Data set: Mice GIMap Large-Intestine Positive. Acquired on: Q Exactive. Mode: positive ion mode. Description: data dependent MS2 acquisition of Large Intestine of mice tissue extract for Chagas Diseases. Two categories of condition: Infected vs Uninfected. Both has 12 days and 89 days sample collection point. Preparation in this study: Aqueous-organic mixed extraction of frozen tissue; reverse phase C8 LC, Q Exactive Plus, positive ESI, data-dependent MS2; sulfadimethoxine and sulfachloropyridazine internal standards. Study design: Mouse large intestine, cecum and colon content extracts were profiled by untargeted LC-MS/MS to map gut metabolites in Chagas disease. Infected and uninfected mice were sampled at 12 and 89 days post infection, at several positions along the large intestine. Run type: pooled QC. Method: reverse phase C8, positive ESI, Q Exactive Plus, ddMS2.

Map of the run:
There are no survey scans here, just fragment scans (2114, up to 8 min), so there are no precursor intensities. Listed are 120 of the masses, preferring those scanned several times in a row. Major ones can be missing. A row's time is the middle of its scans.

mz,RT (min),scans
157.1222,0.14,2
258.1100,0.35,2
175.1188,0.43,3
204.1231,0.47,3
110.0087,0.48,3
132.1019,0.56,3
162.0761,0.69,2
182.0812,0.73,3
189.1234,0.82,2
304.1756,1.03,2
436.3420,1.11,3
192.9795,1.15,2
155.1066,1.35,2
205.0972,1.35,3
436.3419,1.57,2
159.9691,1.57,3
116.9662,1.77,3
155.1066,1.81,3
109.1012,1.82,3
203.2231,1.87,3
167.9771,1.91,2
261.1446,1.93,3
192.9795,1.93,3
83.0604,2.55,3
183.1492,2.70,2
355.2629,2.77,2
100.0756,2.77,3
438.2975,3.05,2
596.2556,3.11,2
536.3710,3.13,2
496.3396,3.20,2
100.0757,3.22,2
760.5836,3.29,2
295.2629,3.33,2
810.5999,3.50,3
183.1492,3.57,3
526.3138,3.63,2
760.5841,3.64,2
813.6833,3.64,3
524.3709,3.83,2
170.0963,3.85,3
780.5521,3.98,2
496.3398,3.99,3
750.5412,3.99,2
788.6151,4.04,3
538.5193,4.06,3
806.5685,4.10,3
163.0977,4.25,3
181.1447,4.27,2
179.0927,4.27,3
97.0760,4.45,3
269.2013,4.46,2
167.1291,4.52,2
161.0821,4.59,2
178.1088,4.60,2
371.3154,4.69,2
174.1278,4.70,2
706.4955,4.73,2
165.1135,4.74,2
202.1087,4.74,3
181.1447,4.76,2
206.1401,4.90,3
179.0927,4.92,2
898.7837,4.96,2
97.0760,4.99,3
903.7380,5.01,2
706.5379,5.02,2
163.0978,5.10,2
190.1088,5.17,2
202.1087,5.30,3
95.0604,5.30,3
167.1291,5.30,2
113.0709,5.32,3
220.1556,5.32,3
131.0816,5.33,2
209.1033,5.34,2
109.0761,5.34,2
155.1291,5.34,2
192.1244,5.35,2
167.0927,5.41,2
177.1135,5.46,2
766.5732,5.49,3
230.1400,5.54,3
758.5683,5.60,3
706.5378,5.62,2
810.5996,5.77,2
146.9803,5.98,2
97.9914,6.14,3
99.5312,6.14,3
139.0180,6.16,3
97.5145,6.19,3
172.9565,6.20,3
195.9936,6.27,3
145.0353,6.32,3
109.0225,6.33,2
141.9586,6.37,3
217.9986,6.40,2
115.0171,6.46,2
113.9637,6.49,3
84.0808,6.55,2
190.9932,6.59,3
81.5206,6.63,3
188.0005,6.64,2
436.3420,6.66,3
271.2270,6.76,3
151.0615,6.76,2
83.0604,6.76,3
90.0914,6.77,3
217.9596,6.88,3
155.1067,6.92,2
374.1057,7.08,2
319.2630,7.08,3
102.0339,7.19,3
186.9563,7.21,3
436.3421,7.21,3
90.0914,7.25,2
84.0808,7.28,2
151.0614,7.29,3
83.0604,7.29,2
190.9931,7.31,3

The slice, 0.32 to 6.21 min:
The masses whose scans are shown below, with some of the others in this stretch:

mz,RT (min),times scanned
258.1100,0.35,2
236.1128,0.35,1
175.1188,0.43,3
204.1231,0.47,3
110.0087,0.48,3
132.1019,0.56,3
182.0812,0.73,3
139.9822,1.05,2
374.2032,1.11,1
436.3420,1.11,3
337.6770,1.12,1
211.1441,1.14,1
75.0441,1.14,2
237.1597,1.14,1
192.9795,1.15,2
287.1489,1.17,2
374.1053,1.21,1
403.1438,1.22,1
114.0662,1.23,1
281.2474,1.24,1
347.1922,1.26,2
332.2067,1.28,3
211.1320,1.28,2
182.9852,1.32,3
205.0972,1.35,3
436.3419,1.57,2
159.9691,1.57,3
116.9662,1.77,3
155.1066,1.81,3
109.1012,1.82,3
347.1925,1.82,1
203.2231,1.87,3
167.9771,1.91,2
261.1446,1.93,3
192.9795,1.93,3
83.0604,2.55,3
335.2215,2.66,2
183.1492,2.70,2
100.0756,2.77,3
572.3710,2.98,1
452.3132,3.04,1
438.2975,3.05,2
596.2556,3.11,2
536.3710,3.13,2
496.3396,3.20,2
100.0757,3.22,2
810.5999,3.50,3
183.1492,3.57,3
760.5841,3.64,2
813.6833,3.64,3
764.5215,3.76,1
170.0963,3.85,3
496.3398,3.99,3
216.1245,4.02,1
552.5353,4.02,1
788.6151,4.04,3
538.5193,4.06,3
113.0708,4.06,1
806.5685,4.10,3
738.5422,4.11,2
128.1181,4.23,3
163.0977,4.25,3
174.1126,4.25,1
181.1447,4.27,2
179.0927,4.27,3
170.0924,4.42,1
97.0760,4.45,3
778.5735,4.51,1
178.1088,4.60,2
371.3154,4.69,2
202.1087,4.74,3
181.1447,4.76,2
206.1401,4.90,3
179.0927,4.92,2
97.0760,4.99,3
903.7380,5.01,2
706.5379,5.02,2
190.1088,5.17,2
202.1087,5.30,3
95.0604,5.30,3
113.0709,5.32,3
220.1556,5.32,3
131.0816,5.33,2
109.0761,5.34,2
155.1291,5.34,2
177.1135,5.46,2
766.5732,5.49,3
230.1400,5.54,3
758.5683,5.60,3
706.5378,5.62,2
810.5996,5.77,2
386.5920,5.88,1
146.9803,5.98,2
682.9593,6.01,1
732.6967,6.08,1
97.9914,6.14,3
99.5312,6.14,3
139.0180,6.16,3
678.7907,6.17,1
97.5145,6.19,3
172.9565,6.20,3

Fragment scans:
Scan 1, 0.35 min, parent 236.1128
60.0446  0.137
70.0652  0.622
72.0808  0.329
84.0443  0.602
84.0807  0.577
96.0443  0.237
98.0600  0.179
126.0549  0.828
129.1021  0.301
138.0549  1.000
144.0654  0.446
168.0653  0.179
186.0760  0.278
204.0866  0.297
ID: [M+H]+ of C9H17NO6; probably Methyl 2-acetamido-2-deoxy-glucopyranoside, COC1OC(CO)C(O)C(O)C1NC(C)=O or a near isomer. (p = 0.81). Likely class: Organooxygen compounds.
Chance of each structure for C9H17NO6 [M+H]+: Methyl 2-acetamido-2-deoxy-glucopyranoside, COC1OC(CO)C(O)C(O)C1NC(C)=O (0.29); COC1OC(CO)C(O)C(NC(C)=O)C1O (0.04); COC1OC(C(O)CO)C(O)C1NC(C)=O (0.03); none of these (0.64)
Peak assignments: m/z 204.0866 C8H14NO5+ (loss of CH4O); m/z 186.0760 C8H12NO4+; m/z 168.0653 C8H10NO3+; m/z 144.0654 C6H10NO3+ (loss of C3H8O3); m/z 138.0549 C7H8NO2+; m/z 126.0549 C6H8NO2+; m/z 98.0600 C5H8NO+; m/z 96.0443 C5H6NO+; m/z 84.0807 C5H10N+; m/z 84.0443 C4H6NO+; m/z 72.0808 C4H10N+; m/z 70.0652 C4H8N+; m/z 60.0446 C2H6NO+

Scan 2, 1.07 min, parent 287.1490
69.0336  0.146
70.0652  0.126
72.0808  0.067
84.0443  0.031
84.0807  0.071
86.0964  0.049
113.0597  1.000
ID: By mass alone: 113.0597 C6H9O2+, 84.0807 C5H10N+, 72.0808 C4H10N+, 70.0652 C4H8N+, 69.0336 C4H5O+.

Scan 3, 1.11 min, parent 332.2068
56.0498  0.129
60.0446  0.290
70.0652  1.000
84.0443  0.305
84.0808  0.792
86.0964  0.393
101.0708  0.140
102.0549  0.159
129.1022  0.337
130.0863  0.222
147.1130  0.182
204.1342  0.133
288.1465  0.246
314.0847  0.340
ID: Likely formula C16H29NO6 ([M+H]+, ion C16H30NO6+). A better scan would help confirm this. (p = 0.76).
Chance of each structure for C16H29NO6 [M+H]+: 3-hydroxyundecanoyl glutamic acid, CCCCCCCCC(O)CC(=O)NC(CCC(=O)O)C(=O)O (in silico) (0.12); none of these (0.88)
Peak assignments: m/z 130.0863 C6H12NO2+; m/z 102.0549 C4H8NO2+; m/z 86.0964 C5H12N+; m/z 84.0808 C5H10N+; m/z 84.0443 C4H6NO+; m/z 70.0652 C4H8N+; m/z 60.0446 C2H6NO+; m/z 56.0498 C3H6N+

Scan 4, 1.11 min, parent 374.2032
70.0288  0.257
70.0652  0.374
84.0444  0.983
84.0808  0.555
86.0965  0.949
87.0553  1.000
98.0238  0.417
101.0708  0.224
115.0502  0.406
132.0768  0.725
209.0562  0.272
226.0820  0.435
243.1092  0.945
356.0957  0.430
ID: Tentatively Asn-Gln-Ile, CCC(C)C(NC(=O)C(CCC(N)=O)NC(=O)C(N)CC(N)=O)C(=O)O or a related isomer (C15H27N5O6, [M+H]+). (p = 0.51).
Chance of each structure for C15H27N5O6 [M+H]+: Asn-Gln-Ile, CCC(C)C(NC(=O)C(CCC(N)=O)NC(=O)C(N)CC(N)=O)C(=O)O (0.20); Asn-Gln-Leu, CC(C)CC(NC(=O)C(CCC(N)=O)NC(=O)C(N)CC(N)=O)C(=O)O (0.11); none of these (0.69)
Peak assignments: m/z 243.1092 C9H15N4O4+; m/z 226.0820 C9H12N3O4+; m/z 132.0768 C4H10N3O2+; m/z 115.0502 C4H7N2O2+; m/z 101.0708 C4H9N2O+; m/z 98.0238 C4H4NO2+; m/z 87.0553 C3H7N2O+; m/z 86.0965 C5H12N+; m/z 84.0808 C5H10N+; m/z 84.0444 C4H6NO+; m/z 70.0652 C4H8N+; m/z 70.0288 C3H4NO+

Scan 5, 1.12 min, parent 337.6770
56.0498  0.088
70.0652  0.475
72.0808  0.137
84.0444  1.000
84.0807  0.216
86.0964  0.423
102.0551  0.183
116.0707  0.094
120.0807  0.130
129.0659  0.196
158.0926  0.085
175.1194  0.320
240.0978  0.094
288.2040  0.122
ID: By mass alone: 129.0659 C5H9N2O2+, 120.0807 C8H10N+, 116.0707 C5H10NO2+, 102.0551 C4H8NO2+, 86.0964 C5H12N+, 84.0807 C5H10N+, 84.0444 C4H6NO+, 72.0808 C4H10N+, 70.0652 C4H8N+, 56.0498 C3H6N+. Commonly read as 86.0964 (leucine or isoleucine immonium), 84.0807 (lysine or pipecolate immonium), 84.0444 (glutamate or glutamine fragment), though other structures fit.

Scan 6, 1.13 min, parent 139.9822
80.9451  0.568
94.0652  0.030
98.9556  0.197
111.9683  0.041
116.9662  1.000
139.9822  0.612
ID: Reads as inorganic or metal-containing ion. (p = 0.80)

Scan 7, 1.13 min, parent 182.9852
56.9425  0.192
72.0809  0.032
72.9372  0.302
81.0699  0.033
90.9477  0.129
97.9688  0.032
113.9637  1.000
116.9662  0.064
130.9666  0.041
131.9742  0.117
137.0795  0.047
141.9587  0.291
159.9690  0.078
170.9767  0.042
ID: Reads as inorganic or metal-containing ion. (p = 0.80)

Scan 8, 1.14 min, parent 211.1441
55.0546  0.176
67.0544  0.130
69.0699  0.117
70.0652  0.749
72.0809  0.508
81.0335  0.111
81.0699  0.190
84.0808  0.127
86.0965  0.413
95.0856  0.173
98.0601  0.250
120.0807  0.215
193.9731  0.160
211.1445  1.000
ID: [M+H]+ of C11H18N2O2; probably Cyclo(proline-leucine), CC(C)CC1NC(=O)C2CCCN2C1=O or a near isomer. (p = 0.84).
Chance of each structure for C11H18N2O2 [M+H]+: Cyclo(proline-leucine), CC(C)CC1NC(=O)C2CCCN2C1=O (0.35); none of these (0.65)
Peak assignments: m/z 211.1445 C11H19N2O2+ precursor; m/z 120.0807 C8H10N+ (loss of C3H9NO2); m/z 98.0601 C5H8NO+; m/z 95.0856 C7H11+; m/z 86.0965 C5H12N+; m/z 84.0808 C5H10N+; m/z 81.0699 C6H9+; m/z 81.0335 C5H5O+; m/z 72.0809 C4H10N+; m/z 70.0652 C4H8N+; m/z 69.0699 C5H9+; m/z 67.0544 C5H7+; m/z 55.0546 C4H7+

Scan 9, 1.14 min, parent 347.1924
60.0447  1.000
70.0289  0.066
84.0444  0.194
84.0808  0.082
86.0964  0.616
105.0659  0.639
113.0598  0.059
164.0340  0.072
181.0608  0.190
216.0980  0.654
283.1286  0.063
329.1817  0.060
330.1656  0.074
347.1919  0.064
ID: Likely formula C14H26N4O6 ([M+H]+, ion C14H27N4O6+). (p = 1.00).
Chance of each structure for C14H26N4O6 [M+H]+: Ser-Gln-Leu, CC(C)CC(NC(=O)C(CCC(N)=O)NC(=O)C(N)CO)C(=O)O (0.27); Ser-Gln-Ile, CCC(C)C(NC(=O)C(CCC(N)=O)NC(=O)C(N)CO)C(=O)O (0.08); none of these (0.65)
Peak assignments: m/z 347.1919 C14H27N4O6+ precursor; m/z 330.1656 C14H24N3O6+ (loss of NH3); m/z 329.1817 C14H25N4O5+ (loss of H2O); m/z 283.1286 C13H19N2O5+; m/z 216.0980 C8H14N3O4+; m/z 181.0608 C8H9N2O3+; m/z 164.0340 C8H6NO3+; m/z 113.0598 C6H9O2+; m/z 105.0659 C3H9N2O2+; m/z 86.0964 C5H12N+; m/z 84.0808 C5H10N+; m/z 84.0444 C4H6NO+; m/z 70.0289 C3H4NO+; m/z 60.0447 C2H6NO+

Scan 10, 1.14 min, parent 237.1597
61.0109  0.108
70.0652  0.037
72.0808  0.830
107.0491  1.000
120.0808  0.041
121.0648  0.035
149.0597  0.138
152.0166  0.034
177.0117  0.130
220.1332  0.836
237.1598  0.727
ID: Likely N-(4-aminobutyl)-3-(4-hydroxyphenyl)propanimidic acid, NCCCCNC(=O)CCc1ccc(O)cc1 (C13H20N2O2, [M+H]+). (p = 0.71).
Chance of each structure for C13H20N2O2 [M+H]+: N-(4-aminobutyl)-3-(4-hydroxyphenyl)propanimidic acid, NCCCCNC(=O)CCc1ccc(O)cc1 (0.71); none of these (0.29)
Peak assignments: m/z 237.1598 C13H21N2O2+ precursor; m/z 220.1332 C13H18NO2+ (loss of NH3); m/z 149.0597 C9H9O2+ (piece *C(=O)CCc1ccc(O)cc1); m/z 120.0808 C8H10N+; m/z 107.0491 C7H7O+ hydroxybenzyl; m/z 72.0808 C4H10N+ (piece *CCCCN)

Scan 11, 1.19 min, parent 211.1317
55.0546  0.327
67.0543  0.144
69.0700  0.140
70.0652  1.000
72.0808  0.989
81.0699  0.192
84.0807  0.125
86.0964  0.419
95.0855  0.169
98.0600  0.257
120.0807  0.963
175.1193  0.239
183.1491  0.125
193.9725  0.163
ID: By mass alone: 95.0855 C7H11+, 86.0964 C5H12N+, 81.0699 C6H9+, 72.0808 C4H10N+, 69.0700 C5H9+, 67.0543 C5H7+, 55.0546 C4H7+. Commonly read as 86.0964 (leucine or isoleucine immonium), though other structures fit.

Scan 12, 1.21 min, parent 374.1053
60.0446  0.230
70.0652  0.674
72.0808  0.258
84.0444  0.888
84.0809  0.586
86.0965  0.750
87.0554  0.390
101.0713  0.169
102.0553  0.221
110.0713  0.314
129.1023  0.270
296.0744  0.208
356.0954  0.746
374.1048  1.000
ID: Likely formula C13H21NO10 ([M+Na]+, ion C13H21NNaO10+). A better scan would help confirm this. (p = 0.90).
Chance of each structure for C13H21NO10 [M+Na]+: N-Acetyl-9-O-acetylneuraminic acid, CC(=O)NC1C(O)CC(O)(C(=O)O)OC1C(O)C(O)COC(C)=O (0.13); CC(=O)NC1C(OC(C)=O)CC(O)(C(=O)O)OC1C(O)C(O)CO (0.12); 7-O-Acetyl-N-acetylneuraminic acid, CC(=O)NC1C(O)CC(O)(C(=O)O)OC1C(OC(C)=O)C(O)CO (0.06); CC(=O)NC1C(O)CC(O)(C(=O)O)OC1C(O)C(CO)OC(C)=O (0.03); none of these (0.66)
Peak assignments: m/z 374.1048 C13H21NNaO10+ precursor; m/z 356.0954 C13H19NNaO9+ (loss of H2O); m/z 296.0744 C11H15NNaO7+ (loss of C2H6O3); m/z 102.0553 C4H8NO2+; m/z 86.0965 C5H12N+; m/z 84.0809 C5H10N+; m/z 84.0444 C4H6NO+; m/z 72.0808 C4H10N+; m/z 70.0652 C4H8N+; m/z 60.0446 C2H6NO+

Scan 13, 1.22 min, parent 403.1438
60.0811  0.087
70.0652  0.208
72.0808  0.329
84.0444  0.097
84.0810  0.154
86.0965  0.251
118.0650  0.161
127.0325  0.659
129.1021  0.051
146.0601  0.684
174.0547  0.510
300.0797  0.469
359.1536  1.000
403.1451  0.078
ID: Losses from the precursor: CO2 to 359.1536. By mass alone: 129.1021 C6H13N2O+, 118.0650 C8H8N+, 86.0965 C5H12N+, 84.0810 C5H10N+, 84.0444 C4H6NO+, 72.0808 C4H10N+, 70.0652 C4H8N+, 60.0811 C3H10N+. Commonly read as 86.0965 (leucine or isoleucine immonium), 84.0810 (lysine or pipecolate immonium), 70.0652 (proline immonium), though other structures fit. Candidate ion formulas, none certain: C19H23N4O4S+, score 0.40.

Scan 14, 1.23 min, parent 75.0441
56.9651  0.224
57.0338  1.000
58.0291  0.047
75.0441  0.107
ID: Likely formula C3H6O2 ([M+H]+, ion C3H7O2+). (p = 0.98).
Chance of each structure: propionate, CCC(=O)O as [M+H]+ (0.21); Reuterin, O=CCCO as [M+H]+ (0.13); Hydroxyacetone, CC(=O)CO as [M+H]+ (0.11); Glycerol, OCC(O)CO as [M+H-H2O]+ (0.05); none of these (0.50)
Peak assignments: m/z 75.0441 C3H7O2+ precursor; m/z 57.0338 C3H5O+ (loss of H2O)

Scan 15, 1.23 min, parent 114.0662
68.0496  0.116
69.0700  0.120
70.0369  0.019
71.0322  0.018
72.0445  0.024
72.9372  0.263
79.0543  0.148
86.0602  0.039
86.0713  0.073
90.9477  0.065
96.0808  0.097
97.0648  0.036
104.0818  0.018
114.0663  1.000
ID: Composition C4H8N3O+; not identified further.

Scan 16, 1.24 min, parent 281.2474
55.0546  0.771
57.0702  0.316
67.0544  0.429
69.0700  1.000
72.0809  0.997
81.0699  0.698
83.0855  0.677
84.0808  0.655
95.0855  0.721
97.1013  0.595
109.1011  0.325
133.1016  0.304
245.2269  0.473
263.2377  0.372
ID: Losses from the precursor: H2O to 263.2377, 2 H2O to 245.2269. By mass alone: 109.1011 C8H13+, 97.1013 C7H13+, 95.0855 C7H11+, 83.0855 C6H11+, 81.0699 C6H9+, 72.0809 C4H10N+, 69.0700 C5H9+, 67.0544 C5H7+, 57.0702 C4H9+, 55.0546 C4H7+.

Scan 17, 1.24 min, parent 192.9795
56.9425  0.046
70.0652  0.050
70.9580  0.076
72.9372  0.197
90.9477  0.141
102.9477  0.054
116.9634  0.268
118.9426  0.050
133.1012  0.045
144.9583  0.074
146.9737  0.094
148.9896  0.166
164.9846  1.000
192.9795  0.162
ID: Likely iron adduct ion: FeC4H9O5+. (p = 0.93)

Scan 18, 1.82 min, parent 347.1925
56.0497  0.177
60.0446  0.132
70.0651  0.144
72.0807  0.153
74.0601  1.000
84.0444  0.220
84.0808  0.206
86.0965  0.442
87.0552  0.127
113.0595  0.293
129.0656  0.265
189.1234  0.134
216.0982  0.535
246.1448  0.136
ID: Tentatively Thr-Asn-Ile, CCC(C)C(NC(=O)C(CC(N)=O)NC(=O)C(N)C(C)O)C(=O)O or a related isomer (C14H26N4O6, [M+H]+). (p = 0.51).
Chance of each structure for C14H26N4O6 [M+H]+: Thr-Asn-Ile, CCC(C)C(NC(=O)C(CC(N)=O)NC(=O)C(N)C(C)O)C(=O)O (0.39); Thr-Asn-Leu, CC(C)CC(NC(=O)C(CC(N)=O)NC(=O)C(N)C(C)O)C(=O)O (0.09); none of these (0.52)
Peak assignments: m/z 246.1448 C10H20N3O4+; m/z 216.0982 C8H14N3O4+; m/z 189.1234 C8H17N2O3+; m/z 129.0656 C5H9N2O2+; m/z 113.0595 C6H9O2+; m/z 87.0552 C3H7N2O+; m/z 86.0965 C5H12N+; m/z 84.0808 C5H10N+; m/z 84.0444 C4H6NO+; m/z 74.0601 C3H8NO+; m/z 72.0807 C4H10N+; m/z 70.0651 C4H8N+; m/z 60.0446 C2H6NO+; m/z 56.0497 C3H6N+

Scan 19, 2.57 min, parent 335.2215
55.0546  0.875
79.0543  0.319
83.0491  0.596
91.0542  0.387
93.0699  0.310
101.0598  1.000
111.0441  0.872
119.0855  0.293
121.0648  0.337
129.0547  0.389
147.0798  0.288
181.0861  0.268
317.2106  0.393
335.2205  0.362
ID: Losses from the precursor: H2O to 317.2106. By mass alone: 129.0547 C6H9O3+, 121.0648 C8H9O+, 119.0855 C9H11+, 111.0441 C6H7O2+, 101.0598 C5H9O2+, 93.0699 C7H9+, 91.0542 C7H7+, 83.0491 C5H7O+, 79.0543 C6H7+, 55.0546 C4H7+. Commonly read as 91.0542 (benzyl or tropylium), though other structures fit.

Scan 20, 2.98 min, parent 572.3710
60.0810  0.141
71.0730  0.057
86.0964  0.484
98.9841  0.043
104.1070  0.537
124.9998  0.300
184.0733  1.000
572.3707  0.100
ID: Ion formula probably C28H56NNaO7P+. (p = 0.89). Likely class: Glycerophospholipids. This ion alone may not settle the call.
Peak assignments: m/z 572.3707 C28H56NNaO7P+ precursor; m/z 104.1070 C5H14NO+; m/z 86.0964 C5H12N+; m/z 60.0810 C3H10N+

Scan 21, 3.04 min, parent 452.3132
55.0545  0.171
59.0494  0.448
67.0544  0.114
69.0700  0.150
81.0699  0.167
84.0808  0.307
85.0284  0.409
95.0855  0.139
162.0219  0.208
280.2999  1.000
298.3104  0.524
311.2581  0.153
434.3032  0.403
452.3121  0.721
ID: Tentatively the lipid LPE O-17:1 (C22H46NO6P, [M+H]+). (p = 0.56).
Peak assignments: m/z 452.3121 C22H47NO6P+ precursor; m/z 434.3032 C22H45NO5P+ (loss of H2O); m/z 311.2581 C19H35O3+; m/z 298.3104 C19H40NO+; m/z 280.2999 C19H38N+; m/z 95.0855 C7H11+; m/z 85.0284 C4H5O2+; m/z 84.0808 C5H10N+; m/z 81.0699 C6H9+; m/z 69.0700 C5H9+; m/z 67.0544 C5H7+; m/z 59.0494 C3H7O+; m/z 55.0545 C4H7+

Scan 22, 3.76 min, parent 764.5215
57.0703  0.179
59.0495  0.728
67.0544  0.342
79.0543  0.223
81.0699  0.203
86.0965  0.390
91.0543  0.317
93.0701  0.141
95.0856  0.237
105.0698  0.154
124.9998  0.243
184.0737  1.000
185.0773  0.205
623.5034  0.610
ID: Ion formula probably C43H75NO8P+. (p = 0.76). Likely class: Glycerophospholipids.
Peak assignments: m/z 623.5034 C41H67O4+; m/z 184.0737 C5H15NO4P+; m/z 124.9998 C2H6O4P+; m/z 105.0698 C8H9+; m/z 95.0856 C7H11+; m/z 93.0701 C7H9+; m/z 91.0543 C7H7+; m/z 86.0965 C5H12N+; m/z 81.0699 C6H9+; m/z 79.0543 C6H7+; m/z 67.0544 C5H7+; m/z 59.0495 C3H7O+; m/z 57.0703 C4H9+

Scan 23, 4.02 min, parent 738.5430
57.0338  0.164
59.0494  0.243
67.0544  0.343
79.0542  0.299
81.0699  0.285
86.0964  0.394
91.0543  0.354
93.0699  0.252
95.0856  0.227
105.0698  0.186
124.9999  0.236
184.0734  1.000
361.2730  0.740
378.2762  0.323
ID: [M+H]+ of PC O-34:5, C42H76NO7P (rule-based lipid annotation).
Peak assignments: m/z 378.2762 C19H41NO4P+; m/z 361.2730 C23H37O3+; m/z 184.0734 C5H15NO4P+; m/z 124.9999 C2H6O4P+; m/z 105.0698 C8H9+; m/z 95.0856 C7H11+; m/z 93.0699 C7H9+; m/z 91.0543 C7H7+; m/z 86.0964 C5H12N+; m/z 81.0699 C6H9+; m/z 79.0542 C6H7+; m/z 67.0544 C5H7+; m/z 59.0494 C3H7O+; m/z 57.0338 C3H5O+

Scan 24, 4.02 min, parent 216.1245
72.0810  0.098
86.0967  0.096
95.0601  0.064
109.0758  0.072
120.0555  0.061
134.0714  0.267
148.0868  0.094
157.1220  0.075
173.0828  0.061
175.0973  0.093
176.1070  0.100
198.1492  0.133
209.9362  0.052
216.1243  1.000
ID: Composition C11H14N5+; not identified further. (p = 0.96).
Peak assignments: m/z 216.1243 C11H14N5+ precursor; m/z 175.0973 C9H11N4+ (loss of C2H3N); m/z 173.0828 C9H9N4+ (loss of C2H5N); m/z 148.0868 C8H10N3+ (loss of C3H4N2); m/z 134.0714 C7H8N3+ (loss of C4H6N2); m/z 120.0555 C6H6N3+ (loss of C5H8N2); m/z 109.0758 C6H9N2+; m/z 95.0601 C5H7N2+; m/z 72.0810 C4H10N+

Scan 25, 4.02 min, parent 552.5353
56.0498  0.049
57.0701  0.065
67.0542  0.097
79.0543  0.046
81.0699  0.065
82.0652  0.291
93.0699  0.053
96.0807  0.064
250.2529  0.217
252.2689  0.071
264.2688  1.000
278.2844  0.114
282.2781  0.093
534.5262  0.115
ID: Fragments are those of a ceramide. Mass fits Cer 18:1;O2/17:0, C35H69NO3, as [M+H]+.
Peak assignments: m/z 534.5262 C35H68NO2+ (loss of H2O); m/z 278.2844 C19H36N+; m/z 264.2688 C18H34N+; m/z 252.2689 C17H34N+; m/z 250.2529 C17H32N+; m/z 96.0807 C6H10N+; m/z 93.0699 C7H9+; m/z 82.0652 C5H8N+; m/z 81.0699 C6H9+; m/z 79.0543 C6H7+; m/z 67.0542 C5H7+; m/z 57.0701 C4H9+; m/z 56.0498 C3H6N+

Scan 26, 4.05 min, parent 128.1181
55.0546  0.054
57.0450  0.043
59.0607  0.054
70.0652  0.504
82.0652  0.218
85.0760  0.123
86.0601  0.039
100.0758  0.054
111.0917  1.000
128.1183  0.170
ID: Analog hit: 2-(Piperazin-1-yl)ethanamine | NCCN1CCNCC1 | [M+H]+ | delta -2.0157 | -H2. Likely C6H13N3, observed as [M+H]+. The link is tentative.
Peak assignments: m/z 128.1183 C6H14N3+ precursor; m/z 111.0917 C6H11N2+ (loss of NH3); m/z 85.0760 C4H9N2+ (loss of C2H5N); m/z 82.0652 C5H8N+ (loss of CH6N2); m/z 70.0652 C4H8N+ (loss of C2H6N2)

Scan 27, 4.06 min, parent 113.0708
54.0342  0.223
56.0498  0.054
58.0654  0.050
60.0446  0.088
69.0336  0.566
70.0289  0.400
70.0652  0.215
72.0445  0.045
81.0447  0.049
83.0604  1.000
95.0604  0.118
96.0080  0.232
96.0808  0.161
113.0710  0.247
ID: Likely formula C5H8N2O ([M+H]+, ion C5H9N2O+). (p = 0.73).
Chance of each structure for C5H8N2O [M+H]+: 2H-pyrimidin-1-ylmethanol, OCN1C=CC=NC1 (0.13); none of these (0.87)
Peak assignments: m/z 113.0710 C5H9N2O+ precursor; m/z 95.0604 C5H7N2+ (loss of H2O); m/z 83.0604 C4H7N2+ (loss of CH2O); m/z 81.0447 C4H5N2+ (loss of CH4O); m/z 72.0445 C3H6NO+ (loss of C2H3N); m/z 70.0652 C4H8N+ (loss of HNCO); m/z 70.0289 C3H4NO+ (loss of C2H5N); m/z 69.0336 C4H5O+ (loss of CH4N2); m/z 60.0446 C2H6NO+ (loss of C3H3N); m/z 58.0654 C3H8N+ (loss of C2HNO); m/z 56.0498 C3H6N+ (loss of C2H3NO); m/z 54.0342 C3H4N+ (loss of C2H5NO)

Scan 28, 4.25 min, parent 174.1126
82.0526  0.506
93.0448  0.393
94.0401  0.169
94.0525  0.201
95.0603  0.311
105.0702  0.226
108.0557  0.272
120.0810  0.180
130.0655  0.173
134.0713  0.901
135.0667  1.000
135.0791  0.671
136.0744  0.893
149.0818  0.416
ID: Losses from the precursor: 3 H2O to 120.0810. By mass alone: 95.0603 C5H7N2+.

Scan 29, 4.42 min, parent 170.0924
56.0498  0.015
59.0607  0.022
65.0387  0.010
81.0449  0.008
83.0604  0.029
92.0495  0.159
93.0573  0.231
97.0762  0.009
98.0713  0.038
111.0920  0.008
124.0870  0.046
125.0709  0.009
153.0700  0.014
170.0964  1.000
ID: Losses from the precursor: CH2O2 to 124.0870. Candidate ion formulas, none certain: C7H12N3O2+, score 0.85. If right, neutral C7H11N3O2, [M+H]+. If C7H12N3O2+: peaks explained: 124.0870 C6H10N3+, 98.0713 C4H8N3+, 92.0495 C6H6N+, 83.0604 C4H7N2+, 65.0387 C5H5+, 59.0607 C2H7N2+, 56.0498 C3H6N+.

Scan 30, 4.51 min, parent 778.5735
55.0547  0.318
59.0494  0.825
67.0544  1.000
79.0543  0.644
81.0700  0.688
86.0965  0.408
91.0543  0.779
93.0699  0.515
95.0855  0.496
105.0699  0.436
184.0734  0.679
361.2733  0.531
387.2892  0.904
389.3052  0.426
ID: Composition C45H81NO7P+; not identified further. A better scan would help confirm this. (p = 0.92).
Peak assignments: m/z 389.3052 C25H41O3+; m/z 387.2892 C25H39O3+; m/z 361.2733 C23H37O3+; m/z 184.0734 C5H15NO4P+; m/z 105.0699 C8H9+; m/z 95.0855 C7H11+; m/z 93.0699 C7H9+; m/z 91.0543 C7H7+; m/z 86.0965 C5H12N+; m/z 81.0700 C6H9+; m/z 79.0543 C6H7+; m/z 67.0544 C5H7+; m/z 59.0494 C3H7O+; m/z 55.0547 C4H7+

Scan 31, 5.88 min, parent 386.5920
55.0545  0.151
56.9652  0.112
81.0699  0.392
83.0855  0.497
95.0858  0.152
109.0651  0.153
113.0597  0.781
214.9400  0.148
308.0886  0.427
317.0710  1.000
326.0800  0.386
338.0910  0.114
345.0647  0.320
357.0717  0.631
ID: By mass alone: 113.0597 C6H9O2+, 109.0651 C7H9O+, 95.0858 C7H11+, 83.0855 C6H11+, 81.0699 C6H9+, 55.0545 C4H7+.

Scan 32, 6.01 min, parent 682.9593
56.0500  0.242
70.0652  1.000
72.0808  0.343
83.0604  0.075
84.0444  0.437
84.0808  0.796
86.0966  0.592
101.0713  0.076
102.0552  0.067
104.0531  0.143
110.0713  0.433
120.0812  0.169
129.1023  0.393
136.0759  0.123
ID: By mass alone: 136.0759 C8H10NO+, 129.1023 C6H13N2O+, 120.0812 C8H10N+, 110.0713 C5H8N3+, 102.0552 C4H8NO2+, 101.0713 C4H9N2O+, 86.0966 C5H12N+, 84.0808 C5H10N+, 84.0444 C4H6NO+, 83.0604 C4H7N2+, 72.0808 C4H10N+, 70.0652 C4H8N+, 56.0500 C3H6N+. Commonly read as 120.0812 (phenylalanine immonium), 110.0713 (histidine immonium), 86.0966 (leucine or isoleucine immonium), though other structures fit.

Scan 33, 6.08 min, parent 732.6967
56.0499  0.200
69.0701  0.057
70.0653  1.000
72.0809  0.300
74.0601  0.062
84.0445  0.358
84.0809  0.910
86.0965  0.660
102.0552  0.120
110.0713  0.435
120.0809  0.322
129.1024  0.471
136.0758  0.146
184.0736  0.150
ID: By mass alone: 136.0758 C8H10NO+, 129.1024 C6H13N2O+, 120.0809 C8H10N+, 110.0713 C5H8N3+, 102.0552 C4H8NO2+, 86.0965 C5H12N+, 84.0809 C5H10N+, 84.0445 C4H6NO+, 74.0601 C3H8NO+, 72.0809 C4H10N+, 70.0653 C4H8N+, 69.0701 C5H9+, 56.0499 C3H6N+. Commonly read as 120.0809 (phenylalanine immonium), 110.0713 (histidine immonium), 84.0809 (lysine or pipecolate immonium), though other structures fit. Candidate ion formulas, none certain: C46H90N3O3+, score 0.12.

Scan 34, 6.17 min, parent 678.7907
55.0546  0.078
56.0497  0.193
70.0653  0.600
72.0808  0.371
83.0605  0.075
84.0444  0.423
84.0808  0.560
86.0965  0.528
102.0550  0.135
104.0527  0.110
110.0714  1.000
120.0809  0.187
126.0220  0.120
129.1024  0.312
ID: By mass alone: 129.1024 C6H13N2O+, 120.0809 C8H10N+, 110.0714 C5H8N3+, 102.0550 C4H8NO2+, 86.0965 C5H12N+, 84.0808 C5H10N+, 84.0444 C4H6NO+, 83.0605 C4H7N2+, 72.0808 C4H10N+, 70.0653 C4H8N+, 56.0497 C3H6N+, 55.0546 C4H7+. Commonly read as 120.0809 (phenylalanine immonium), 110.0714 (histidine immonium), 86.0965 (leucine or isoleucine immonium), though other structures fit.

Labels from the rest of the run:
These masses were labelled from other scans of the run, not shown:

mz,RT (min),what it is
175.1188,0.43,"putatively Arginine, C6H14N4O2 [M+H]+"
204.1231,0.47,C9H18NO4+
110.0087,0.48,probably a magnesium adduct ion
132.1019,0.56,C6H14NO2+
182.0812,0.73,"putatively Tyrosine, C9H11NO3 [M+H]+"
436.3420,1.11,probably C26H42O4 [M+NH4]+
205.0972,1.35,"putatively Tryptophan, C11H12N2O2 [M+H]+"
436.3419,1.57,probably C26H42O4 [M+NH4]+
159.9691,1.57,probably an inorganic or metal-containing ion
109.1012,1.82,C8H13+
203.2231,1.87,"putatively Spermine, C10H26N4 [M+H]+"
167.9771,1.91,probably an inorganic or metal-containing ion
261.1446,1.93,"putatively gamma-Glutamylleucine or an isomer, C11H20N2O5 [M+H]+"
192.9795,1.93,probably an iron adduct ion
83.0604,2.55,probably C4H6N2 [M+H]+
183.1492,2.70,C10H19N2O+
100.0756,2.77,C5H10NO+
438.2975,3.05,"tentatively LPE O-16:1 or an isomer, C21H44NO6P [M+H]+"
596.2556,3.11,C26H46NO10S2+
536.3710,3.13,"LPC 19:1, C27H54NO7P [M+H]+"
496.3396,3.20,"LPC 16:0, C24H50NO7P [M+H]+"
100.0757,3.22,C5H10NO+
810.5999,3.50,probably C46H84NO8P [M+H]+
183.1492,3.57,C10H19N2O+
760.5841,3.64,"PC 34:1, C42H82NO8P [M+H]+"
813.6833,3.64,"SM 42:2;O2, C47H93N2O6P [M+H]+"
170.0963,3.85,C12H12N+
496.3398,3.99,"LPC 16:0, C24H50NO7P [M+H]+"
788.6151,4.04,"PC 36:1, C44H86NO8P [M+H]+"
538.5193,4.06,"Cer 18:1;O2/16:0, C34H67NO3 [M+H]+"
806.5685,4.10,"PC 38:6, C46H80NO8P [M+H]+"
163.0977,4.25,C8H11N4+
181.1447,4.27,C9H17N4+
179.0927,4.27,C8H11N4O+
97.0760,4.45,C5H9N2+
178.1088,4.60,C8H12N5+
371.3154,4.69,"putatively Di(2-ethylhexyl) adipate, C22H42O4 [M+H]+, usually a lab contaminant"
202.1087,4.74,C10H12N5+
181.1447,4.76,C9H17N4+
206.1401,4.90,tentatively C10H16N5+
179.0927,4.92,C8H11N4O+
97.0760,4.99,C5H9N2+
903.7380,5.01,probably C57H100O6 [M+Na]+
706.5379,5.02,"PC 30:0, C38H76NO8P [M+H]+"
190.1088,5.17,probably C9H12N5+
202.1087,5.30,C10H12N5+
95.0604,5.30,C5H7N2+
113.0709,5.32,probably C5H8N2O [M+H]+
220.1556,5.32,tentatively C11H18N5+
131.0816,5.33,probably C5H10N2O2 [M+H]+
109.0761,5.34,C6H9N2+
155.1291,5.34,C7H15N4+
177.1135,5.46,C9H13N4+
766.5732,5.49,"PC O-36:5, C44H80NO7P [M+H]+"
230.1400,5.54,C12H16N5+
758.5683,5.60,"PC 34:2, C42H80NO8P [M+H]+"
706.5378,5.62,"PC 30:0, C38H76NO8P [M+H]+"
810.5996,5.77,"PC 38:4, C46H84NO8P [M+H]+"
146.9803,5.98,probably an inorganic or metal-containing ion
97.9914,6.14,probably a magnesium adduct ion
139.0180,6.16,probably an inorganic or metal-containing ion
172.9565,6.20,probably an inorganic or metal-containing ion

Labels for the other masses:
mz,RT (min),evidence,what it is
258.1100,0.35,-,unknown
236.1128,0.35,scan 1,"likely Methyl 2-acetamido-2-deoxy-glucopyranoside or an isomer, C9H17NO6 [M+H]+"
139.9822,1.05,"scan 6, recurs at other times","probably an inorganic or metal-containing ion (perhaps background, or a peak's tail)"
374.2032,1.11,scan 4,"tentatively Asn-Gln-Ile or an isomer, C15H27N5O6 [M+H]+"
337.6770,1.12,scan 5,unknown
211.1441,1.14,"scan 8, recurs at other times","likely Cyclo(proline-leucine) or an isomer, C11H18N2O2 [M+H]+ (perhaps background, or a peak's tail)"
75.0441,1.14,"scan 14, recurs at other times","probably C3H6O2 [M+H]+ (perhaps background, or a peak's tail)"
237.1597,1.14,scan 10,"likely N-(4-aminobutyl)-3-(4-hydroxyphenyl)propanimidic acid, C13H20N2O2 [M+H]+"
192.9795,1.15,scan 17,probably an iron adduct ion
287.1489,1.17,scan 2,unknown
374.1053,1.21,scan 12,probably C13H21NO10 [M+Na]+
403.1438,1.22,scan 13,unknown
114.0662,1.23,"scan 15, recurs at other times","probably C4H8N3O+ (perhaps background, or a peak's tail)"
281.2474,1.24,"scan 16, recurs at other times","unknown (perhaps background, or a peak's tail)"
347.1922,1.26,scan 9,probably C14H26N4O6 [M+H]+
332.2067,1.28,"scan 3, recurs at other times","probably C16H29NO6 [M+H]+ (perhaps background, or a peak's tail)"
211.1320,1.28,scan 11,unknown
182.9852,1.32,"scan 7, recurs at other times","probably an inorganic or metal-containing ion (perhaps background, or a peak's tail)"
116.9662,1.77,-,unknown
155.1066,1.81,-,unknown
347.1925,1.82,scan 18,"tentatively Thr-Asn-Ile or an isomer, C14H26N4O6 [M+H]+"
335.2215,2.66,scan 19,unknown
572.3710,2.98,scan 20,tentatively C28H56NNaO7P+
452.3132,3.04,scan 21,"tentatively LPE O-17:1, C22H46NO6P [M+H]+"
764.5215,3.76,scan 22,tentatively C43H75NO8P+
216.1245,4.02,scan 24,C11H14N5+
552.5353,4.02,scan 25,"Cer 18:1;O2/17:0, C35H69NO3 [M+H]+"
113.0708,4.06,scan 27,probably C5H8N2O [M+H]+
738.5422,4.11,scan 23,"PC O-34:5, C42H76NO7P [M+H]+"
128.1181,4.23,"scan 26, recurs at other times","probably C6H13N3 [M+H]+ (perhaps background, or a peak's tail)"
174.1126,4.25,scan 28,unknown
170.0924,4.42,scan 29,unknown
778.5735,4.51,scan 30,probably C45H81NO7P+
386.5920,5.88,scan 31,unknown
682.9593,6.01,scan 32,unknown
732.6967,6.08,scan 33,unknown
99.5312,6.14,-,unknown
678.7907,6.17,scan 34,unknown
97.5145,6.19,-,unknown